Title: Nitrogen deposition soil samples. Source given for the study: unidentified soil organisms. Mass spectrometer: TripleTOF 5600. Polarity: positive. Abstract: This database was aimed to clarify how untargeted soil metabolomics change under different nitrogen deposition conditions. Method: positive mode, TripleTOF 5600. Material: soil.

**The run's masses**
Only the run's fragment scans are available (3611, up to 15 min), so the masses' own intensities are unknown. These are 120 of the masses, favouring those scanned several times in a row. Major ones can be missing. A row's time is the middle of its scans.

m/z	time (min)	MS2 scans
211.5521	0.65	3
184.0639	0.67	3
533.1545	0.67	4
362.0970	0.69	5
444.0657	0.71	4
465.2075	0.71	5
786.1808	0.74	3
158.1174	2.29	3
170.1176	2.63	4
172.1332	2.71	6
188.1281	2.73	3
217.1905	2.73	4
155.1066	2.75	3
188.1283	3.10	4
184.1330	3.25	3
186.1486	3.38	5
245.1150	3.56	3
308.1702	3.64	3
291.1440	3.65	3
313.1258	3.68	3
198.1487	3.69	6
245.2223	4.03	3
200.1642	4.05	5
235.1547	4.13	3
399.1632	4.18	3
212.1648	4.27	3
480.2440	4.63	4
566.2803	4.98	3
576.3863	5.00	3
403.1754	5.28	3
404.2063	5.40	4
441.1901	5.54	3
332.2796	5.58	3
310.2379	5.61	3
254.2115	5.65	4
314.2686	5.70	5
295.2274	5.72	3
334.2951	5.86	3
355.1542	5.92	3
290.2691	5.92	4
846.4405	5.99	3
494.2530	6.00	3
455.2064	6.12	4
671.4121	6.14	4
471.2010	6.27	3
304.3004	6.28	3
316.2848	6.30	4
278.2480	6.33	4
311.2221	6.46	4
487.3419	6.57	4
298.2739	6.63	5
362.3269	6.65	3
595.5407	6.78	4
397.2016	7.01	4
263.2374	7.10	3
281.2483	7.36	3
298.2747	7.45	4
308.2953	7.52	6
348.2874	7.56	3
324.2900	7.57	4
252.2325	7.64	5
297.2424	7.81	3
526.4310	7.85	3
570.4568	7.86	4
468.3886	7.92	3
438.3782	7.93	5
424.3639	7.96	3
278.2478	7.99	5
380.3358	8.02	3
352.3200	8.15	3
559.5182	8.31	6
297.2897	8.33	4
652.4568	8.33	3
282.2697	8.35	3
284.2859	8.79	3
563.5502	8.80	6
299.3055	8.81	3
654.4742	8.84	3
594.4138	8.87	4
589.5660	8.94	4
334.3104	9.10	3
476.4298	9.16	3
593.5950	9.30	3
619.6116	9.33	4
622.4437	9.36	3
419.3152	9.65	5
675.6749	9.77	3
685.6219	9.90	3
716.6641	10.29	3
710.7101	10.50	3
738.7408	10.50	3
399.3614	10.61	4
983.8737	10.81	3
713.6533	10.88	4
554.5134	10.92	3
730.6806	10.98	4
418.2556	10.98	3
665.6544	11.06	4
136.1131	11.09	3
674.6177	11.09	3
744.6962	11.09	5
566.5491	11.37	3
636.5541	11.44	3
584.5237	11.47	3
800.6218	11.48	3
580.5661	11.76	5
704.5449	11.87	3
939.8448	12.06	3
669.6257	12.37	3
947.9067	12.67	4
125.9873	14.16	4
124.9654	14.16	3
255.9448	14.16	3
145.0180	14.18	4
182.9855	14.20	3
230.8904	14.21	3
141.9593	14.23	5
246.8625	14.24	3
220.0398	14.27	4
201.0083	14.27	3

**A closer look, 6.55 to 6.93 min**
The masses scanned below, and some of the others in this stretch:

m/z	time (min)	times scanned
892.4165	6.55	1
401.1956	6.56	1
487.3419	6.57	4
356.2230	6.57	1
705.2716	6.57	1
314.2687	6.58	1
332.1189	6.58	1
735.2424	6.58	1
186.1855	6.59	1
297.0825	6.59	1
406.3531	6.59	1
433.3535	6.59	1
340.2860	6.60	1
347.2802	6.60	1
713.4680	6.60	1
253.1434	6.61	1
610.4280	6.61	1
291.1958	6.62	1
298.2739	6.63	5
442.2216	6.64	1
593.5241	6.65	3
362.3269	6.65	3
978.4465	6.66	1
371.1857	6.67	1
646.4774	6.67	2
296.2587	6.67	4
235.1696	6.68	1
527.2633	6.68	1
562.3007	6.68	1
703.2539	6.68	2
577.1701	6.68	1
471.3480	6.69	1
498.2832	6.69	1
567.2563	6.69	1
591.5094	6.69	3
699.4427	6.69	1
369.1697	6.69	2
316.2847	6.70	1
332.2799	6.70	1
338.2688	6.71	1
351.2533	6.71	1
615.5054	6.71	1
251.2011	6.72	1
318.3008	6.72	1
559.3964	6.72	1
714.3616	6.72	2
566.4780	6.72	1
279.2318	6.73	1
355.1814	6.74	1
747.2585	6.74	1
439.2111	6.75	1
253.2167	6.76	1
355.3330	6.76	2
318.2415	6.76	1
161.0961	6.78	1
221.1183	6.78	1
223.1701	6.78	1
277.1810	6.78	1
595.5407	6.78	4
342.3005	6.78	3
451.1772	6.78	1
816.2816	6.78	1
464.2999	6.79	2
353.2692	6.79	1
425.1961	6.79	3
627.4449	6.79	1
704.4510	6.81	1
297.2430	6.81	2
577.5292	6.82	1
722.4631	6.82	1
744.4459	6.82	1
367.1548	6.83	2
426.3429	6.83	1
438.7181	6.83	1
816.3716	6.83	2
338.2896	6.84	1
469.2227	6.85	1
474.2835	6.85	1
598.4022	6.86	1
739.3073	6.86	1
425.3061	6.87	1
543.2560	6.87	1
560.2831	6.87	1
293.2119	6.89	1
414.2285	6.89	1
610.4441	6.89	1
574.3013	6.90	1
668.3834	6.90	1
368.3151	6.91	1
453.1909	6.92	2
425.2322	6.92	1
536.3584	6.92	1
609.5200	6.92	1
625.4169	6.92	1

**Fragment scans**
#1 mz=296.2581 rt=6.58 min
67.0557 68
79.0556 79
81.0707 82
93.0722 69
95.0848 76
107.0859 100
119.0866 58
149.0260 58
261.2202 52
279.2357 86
The ion is C18H34NO2+.

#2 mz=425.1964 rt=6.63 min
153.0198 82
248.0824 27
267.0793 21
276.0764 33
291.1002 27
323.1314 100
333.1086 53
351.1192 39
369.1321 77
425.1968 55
Mass differences fit C4H8 to 369.1321. Assigned product ions: 369.1321 C21H21O6+, 323.1314 C20H19O4+, 153.0198 C7H5O4+. Tentative composition C25H29O6+.
Chance of each structure for C25H28O6 [M+H]+:
- Sigmoidin A, CC(C)=CCc1cc(C2CC(=O)c3c(O)cc(O)cc3O2)c(CC=C(C)C)c(O)c1O 31%
- none of these 69%

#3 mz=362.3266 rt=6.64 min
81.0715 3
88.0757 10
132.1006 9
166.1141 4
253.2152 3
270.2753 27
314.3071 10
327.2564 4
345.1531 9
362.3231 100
By mass alone: 88.0757 C4H10NO+, 81.0715 C6H9+.

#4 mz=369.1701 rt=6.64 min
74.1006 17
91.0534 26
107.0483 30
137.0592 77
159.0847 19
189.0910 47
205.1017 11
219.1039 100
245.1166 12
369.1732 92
Peaks explained: 219.1039 C13H15O3+, 189.0910 C12H13O2+, 137.0592 C8H9O2+, 107.0483 C7H7O+. Tentative composition C22H25O5+.
Chance of each structure for C22H24O5 [M+H]+:
- C=C(C)C1Cc2c(cc(OC)c3c2OCC(c2ccc(O)cc2OC)C3)O1 14%
- C=C(C)C1Cc2c(c(C)c(O)c3c2OCC(c2ccc(O)cc2OC)C3)O1 9%
- none of these 77%

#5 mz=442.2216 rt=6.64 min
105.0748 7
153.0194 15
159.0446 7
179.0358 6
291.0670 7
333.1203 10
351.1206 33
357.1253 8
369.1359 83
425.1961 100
Mass differences fit NH3 to 425.1961. Peaks explained: 425.1961 C25H29O6+, 369.1359 C21H21O6+, 179.0358 C9H7O4+, 159.0446 C10H7O2+, 153.0194 C7H5O4+. Tentative composition C25H32NO6+.

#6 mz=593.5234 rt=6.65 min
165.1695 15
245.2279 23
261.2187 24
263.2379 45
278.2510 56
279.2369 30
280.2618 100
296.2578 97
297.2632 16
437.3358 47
Unknown.

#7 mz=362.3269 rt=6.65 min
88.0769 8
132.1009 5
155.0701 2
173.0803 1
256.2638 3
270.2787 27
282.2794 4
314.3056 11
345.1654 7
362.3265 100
Peaks explained: 314.3056 C19H40NO2+, 270.2787 C17H36NO+, 132.1009 C6H14NO2+, 88.0769 C4H10NO+. The ion is C20H44NO4+. Likely class: Organonitrogen compounds.
Chance of each structure for C20H43NO4 [M+H]+:
- 3-[2,3-dihydroxypropyl(tetradecyl)amino]propane-1,2-diol, CCCCCCCCCCCCCCN(CC(O)CO)CC(O)CO 23%
- none of these 77%

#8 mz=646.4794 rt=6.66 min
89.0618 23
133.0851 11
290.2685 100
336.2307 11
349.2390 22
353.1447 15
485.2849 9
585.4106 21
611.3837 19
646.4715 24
Candidate ion formulas, none certain: C35H69NO7P+ 0.45.

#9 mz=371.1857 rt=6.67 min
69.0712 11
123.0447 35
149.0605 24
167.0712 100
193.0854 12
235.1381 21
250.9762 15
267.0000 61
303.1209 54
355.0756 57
Peaks explained: 303.1209 C17H19O5+, 193.0854 C11H13O3+, 167.0712 C9H11O3+, 149.0605 C9H9O2+, 123.0447 C7H7O2+, 69.0712 C5H9+. Ion C22H27O5+, likely [M+H]+ of C22H26O5; structure open.

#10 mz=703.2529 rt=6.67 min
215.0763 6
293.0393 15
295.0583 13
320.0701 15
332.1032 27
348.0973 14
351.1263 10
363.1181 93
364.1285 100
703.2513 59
Candidate ion formulas, none certain: C42H39O10+ 0.28.

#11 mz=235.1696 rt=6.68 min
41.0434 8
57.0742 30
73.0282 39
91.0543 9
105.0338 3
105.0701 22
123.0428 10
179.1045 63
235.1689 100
Fragment formulas: 123.0428 C7H7O2+, 105.0701 C8H9+, 105.0338 C7H5O+, 91.0543 C7H7+, 73.0282 C3H5O2+. [M+H]+ of C15H22O2, probably 3,5-Ditert-butyl-4-hydroxybenzaldehyde, CC(C)(C)c1cc(C=O)cc(C(C)(C)C)c1O.

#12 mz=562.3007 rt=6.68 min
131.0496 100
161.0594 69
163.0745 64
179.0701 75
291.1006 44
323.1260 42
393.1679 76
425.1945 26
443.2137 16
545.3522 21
Assigned ions: 179.0701 C10H11O3+, 163.0745 C10H11O2+, 161.0594 C10H9O2+, 131.0496 C9H7O+. [M+NH4]+ of C30H40O9; a weak lead is COc1cc(C(O)C(COC(=O)CC(C)C)Oc2ccc(C=CCOC(=O)CC(C)C)cc2OC)ccc1O or something close to it.
Chance of each structure for C30H40O9 [M+NH4]+:
- COc1cc(C(O)C(COC(=O)CC(C)C)Oc2ccc(C=CCOC(=O)CC(C)C)cc2OC)ccc1O 26%
- none of these 74%

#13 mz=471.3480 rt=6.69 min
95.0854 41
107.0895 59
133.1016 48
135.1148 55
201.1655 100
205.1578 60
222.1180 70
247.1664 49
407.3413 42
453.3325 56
The ion is C30H47O4+.

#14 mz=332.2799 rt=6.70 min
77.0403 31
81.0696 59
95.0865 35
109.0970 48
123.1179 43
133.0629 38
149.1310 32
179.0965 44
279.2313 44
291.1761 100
Tentative composition C18H38NO4+. Another ion of the same compound would help confirm this.

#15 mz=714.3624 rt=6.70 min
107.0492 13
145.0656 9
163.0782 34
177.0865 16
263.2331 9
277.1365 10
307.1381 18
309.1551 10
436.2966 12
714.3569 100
No confident match or formula.

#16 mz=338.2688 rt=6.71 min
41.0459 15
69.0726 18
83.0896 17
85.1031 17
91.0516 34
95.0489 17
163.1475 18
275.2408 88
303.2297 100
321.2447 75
Mass differences fit NH3 to 321.2447. The ion is C20H36NO3+. This scan alone may not settle the call.

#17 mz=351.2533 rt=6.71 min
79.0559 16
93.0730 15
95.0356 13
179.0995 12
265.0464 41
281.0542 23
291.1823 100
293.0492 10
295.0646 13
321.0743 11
By mass alone: 79.0559 C6H7+.

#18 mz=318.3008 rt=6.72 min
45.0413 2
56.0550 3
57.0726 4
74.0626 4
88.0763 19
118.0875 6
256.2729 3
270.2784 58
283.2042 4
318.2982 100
The ion is C18H40NO3+.
Chance of each structure for C18H39NO3 [M+H]+:
- N,N-bis(2-hydroxyethyl)tetradecan-1-amine oxide, CCCCCCCCCCCCCC[N+]([O-])(CCO)CCO 27%
- none of these 73%

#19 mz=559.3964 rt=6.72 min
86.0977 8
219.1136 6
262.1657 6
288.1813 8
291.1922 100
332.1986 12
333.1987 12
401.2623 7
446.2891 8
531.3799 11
The ion is C32H56NaO6+. Another ion of the same compound would help confirm this.

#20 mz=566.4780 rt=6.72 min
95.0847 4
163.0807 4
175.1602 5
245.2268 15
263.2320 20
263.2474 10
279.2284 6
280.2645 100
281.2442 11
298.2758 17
Tentative composition C34H64NO5+.

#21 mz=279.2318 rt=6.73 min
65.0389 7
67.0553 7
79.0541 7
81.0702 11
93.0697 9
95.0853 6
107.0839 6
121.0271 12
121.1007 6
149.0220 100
The ion is C18H31O2+. Much of the strong signal is not assigned to this ion.

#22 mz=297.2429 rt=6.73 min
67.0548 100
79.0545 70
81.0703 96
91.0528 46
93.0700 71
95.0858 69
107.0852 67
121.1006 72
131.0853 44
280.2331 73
The ion is C18H33O3+.

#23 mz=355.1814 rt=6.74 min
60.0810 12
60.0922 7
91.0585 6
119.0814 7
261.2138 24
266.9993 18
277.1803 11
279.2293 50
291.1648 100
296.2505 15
Mass differences fit CH2O2 + H2O to 291.1648. By mass alone: 60.0810 C3H10N+.

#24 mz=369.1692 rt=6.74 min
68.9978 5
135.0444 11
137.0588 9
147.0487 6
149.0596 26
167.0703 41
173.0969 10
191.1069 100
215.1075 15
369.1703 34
Tentative composition C22H25O5+.

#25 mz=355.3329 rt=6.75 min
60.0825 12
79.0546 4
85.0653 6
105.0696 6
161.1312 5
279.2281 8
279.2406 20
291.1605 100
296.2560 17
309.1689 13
Tentative composition C21H43N2O2+. This scan alone may not settle the call. Much of the strong signal is not assigned to this ion.

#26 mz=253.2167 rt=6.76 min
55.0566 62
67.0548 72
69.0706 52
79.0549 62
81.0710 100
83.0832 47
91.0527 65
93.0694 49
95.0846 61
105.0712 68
Peaks explained: 105.0712 C8H9+, 95.0846 C7H11+, 91.0527 C7H7+, 81.0710 C6H9+, 79.0549 C6H7+, 67.0548 C5H7+. The ion is C16H29O2+.

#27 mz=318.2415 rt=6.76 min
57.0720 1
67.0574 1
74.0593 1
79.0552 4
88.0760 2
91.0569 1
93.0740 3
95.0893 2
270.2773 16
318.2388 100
The ion is C18H33NNaO2+. Another ion of the same compound would help confirm this.

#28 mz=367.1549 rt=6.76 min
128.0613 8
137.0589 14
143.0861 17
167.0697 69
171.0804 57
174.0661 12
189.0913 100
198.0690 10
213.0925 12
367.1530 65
Ion C22H23O5+, likely [M+H]+ of C22H22O5; structure open. This scan alone may not settle the call.

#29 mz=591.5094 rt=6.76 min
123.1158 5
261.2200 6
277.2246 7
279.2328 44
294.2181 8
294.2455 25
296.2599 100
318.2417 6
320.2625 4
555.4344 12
Tentative composition C36H67N2O4+. Another ion of the same compound would help confirm this.

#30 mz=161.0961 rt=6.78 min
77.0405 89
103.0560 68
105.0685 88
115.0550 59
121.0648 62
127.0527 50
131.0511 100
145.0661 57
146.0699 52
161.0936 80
Mass differences fit C2H6O to 115.0550. By mass alone: 115.0550 C9H7+.

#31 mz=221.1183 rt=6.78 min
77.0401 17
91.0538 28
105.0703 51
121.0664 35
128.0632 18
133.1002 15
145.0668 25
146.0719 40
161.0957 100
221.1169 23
The ion is C13H17O3+.

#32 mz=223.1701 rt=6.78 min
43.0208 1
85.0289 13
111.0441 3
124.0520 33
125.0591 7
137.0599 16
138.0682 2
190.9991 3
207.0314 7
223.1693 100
Ion C14H23O2+, likely [M+H]+ of C14H22O2; structure open.

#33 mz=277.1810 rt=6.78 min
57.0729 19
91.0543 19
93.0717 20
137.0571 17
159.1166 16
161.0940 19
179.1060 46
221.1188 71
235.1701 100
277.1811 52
Mass differences fit C2H2O to 235.1701, C4H8 to 221.1188. Ion C17H25O3+, likely [M+H]+ of C17H24O3; structure open. This scan alone may not settle the call.

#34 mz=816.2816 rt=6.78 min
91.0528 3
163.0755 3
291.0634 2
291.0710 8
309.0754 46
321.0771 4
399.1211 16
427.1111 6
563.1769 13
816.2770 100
Assigned ions: 563.1769 C34H27O8+, 309.0754 C18H13O5+. Tentative composition C50H42NO10+.
Chance of each structure for C50H38O10 [M+NH4]+:
- O=C(Cc1ccccc1)Oc1c(OC(=O)Cc2ccccc2)c(-c2ccc(O)cc2)c(OC(=O)Cc2ccccc2)c(OC(=O)Cc2ccccc2)c1-c1ccc(O)cc1 51%
- none of these 49%

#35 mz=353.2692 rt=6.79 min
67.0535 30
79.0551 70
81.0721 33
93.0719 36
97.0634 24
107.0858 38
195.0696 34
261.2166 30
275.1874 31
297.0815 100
The ion is C21H37O4+.

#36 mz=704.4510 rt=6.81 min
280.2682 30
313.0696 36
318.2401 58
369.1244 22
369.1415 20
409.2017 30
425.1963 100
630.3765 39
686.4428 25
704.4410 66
Mass differences fit H2O to 686.4428. Candidate ion formulas, none certain: C38H62N3O9+ 0.08.

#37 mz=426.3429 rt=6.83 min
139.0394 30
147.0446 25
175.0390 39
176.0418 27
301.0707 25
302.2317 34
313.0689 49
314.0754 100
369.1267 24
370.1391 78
Not annotated.

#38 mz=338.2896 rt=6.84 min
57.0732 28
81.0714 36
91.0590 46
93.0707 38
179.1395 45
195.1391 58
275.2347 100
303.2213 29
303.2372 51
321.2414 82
Tentative composition C17H40NO5+. This spectrum alone may not be enough to confirm it. Much of the strong signal is not assigned to this ion.

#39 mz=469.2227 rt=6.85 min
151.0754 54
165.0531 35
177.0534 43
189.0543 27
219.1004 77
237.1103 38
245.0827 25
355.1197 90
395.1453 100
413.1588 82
Mass differences fit C4H8 to 413.1588. Assigned ions: 413.1588 C23H25O7+, 355.1197 C20H19O6+, 219.1004 C13H15O3+, 151.0754 C9H11O2+. Tentative composition C27H33O7+.

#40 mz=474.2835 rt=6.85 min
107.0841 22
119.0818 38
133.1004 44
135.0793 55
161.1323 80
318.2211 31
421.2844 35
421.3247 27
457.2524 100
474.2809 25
Unknown.

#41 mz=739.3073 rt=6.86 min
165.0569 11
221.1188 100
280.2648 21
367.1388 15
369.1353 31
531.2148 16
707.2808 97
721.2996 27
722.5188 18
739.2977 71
Mass differences fit H2O to 721.2996, CH4O to 707.2808. Candidate ion formulas, none certain: C38H47N2O13+ 0.21.

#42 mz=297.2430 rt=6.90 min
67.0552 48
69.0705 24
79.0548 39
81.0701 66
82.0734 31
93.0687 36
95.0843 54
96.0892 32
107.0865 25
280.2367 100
The ion is C18H33O3+.

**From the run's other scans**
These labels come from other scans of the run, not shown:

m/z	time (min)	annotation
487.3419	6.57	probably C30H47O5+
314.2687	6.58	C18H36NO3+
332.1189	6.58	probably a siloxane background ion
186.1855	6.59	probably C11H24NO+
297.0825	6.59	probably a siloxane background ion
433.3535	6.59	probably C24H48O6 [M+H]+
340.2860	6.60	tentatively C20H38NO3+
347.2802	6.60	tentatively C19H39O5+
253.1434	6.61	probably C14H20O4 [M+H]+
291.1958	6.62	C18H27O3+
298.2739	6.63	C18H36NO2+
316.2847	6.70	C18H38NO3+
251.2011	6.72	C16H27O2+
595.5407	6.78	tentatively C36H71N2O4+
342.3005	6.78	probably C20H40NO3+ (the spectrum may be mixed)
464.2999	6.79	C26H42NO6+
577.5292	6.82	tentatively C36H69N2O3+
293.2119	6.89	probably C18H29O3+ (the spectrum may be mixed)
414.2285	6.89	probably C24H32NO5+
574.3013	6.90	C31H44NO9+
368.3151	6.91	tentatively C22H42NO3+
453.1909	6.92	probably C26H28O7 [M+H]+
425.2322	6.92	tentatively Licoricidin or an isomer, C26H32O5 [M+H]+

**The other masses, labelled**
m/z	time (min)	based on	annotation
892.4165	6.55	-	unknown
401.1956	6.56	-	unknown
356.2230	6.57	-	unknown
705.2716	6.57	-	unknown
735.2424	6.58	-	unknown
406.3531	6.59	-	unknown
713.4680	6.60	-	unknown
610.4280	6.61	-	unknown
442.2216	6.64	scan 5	tentatively C25H32NO6+
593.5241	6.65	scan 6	unknown
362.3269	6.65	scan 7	C20H44NO4+
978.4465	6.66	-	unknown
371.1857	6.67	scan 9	probably C22H26O5 [M+H]+
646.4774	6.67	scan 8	unknown
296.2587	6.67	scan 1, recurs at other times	C18H34NO2+ (perhaps background, or a peak's tail)
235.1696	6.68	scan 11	likely 3,5-Ditert-butyl-4-hydroxybenzaldehyde, C15H22O2 [M+H]+, usually a lab contaminant
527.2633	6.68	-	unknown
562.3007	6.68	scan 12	tentatively COc1cc(C(O)C(COC(=O)CC(C)C)Oc2ccc(C=CCOC(=O)CC(C)C)cc2OC)ccc1O or an isomer, C30H40O9 [M+NH4]+
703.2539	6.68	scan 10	unknown
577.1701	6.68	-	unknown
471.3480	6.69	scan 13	probably C30H47O4+
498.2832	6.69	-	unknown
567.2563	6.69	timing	probably [M+Na]+ of the molecule that gives 562.3007 (C30H40O9)
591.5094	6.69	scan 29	tentatively C36H67N2O4+
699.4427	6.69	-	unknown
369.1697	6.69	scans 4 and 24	tentatively C22H25O5+
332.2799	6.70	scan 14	tentatively C18H38NO4+
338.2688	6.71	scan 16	probably C20H36NO3+
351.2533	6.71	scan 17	unknown
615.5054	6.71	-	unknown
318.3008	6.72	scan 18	C18H40NO3+
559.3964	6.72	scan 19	probably C32H56NaO6+
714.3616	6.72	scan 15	unknown
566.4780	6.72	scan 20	tentatively C34H64NO5+
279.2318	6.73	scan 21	probably C18H31O2+ (the spectrum may be mixed)
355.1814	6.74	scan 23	unknown
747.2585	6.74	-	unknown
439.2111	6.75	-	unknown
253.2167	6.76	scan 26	C16H29O2+
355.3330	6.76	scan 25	tentatively C21H43N2O2+ (the spectrum may be mixed)
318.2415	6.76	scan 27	probably C18H33NNaO2+
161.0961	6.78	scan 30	unknown
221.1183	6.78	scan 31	C13H17O3+
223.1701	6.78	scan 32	probably C14H22O2 [M+H]+
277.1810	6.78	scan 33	probably C17H24O3 [M+H]+
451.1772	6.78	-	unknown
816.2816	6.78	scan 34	tentatively C50H42NO10+
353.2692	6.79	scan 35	probably C21H37O4+
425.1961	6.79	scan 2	tentatively C25H29O6+
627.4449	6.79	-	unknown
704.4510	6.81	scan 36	unknown
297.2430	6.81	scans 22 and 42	C18H33O3+
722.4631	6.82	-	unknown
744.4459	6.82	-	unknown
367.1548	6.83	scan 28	probably C22H22O5 [M+H]+
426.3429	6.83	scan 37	unknown
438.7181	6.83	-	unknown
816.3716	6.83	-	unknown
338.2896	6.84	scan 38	tentatively C17H40NO5+ (the spectrum may be mixed)
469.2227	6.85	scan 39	tentatively C27H33O7+
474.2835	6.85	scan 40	unknown
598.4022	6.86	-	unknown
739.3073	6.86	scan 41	unknown
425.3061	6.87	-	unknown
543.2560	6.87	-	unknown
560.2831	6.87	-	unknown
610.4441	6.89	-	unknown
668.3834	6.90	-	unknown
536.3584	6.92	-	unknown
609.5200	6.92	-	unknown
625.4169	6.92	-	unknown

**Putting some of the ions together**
- At 6.68 min, 2 masses probably come from one molecule, tentatively COc1cc(C(O)C(COC(=O)CC(C)C)Oc2ccc(C=CCOC(=O)CC(C)C)cc2OC)ccc1O or an isomer (C30H40O9): 562.3007 [M+NH4]+ and 567.2563 [M+Na]+.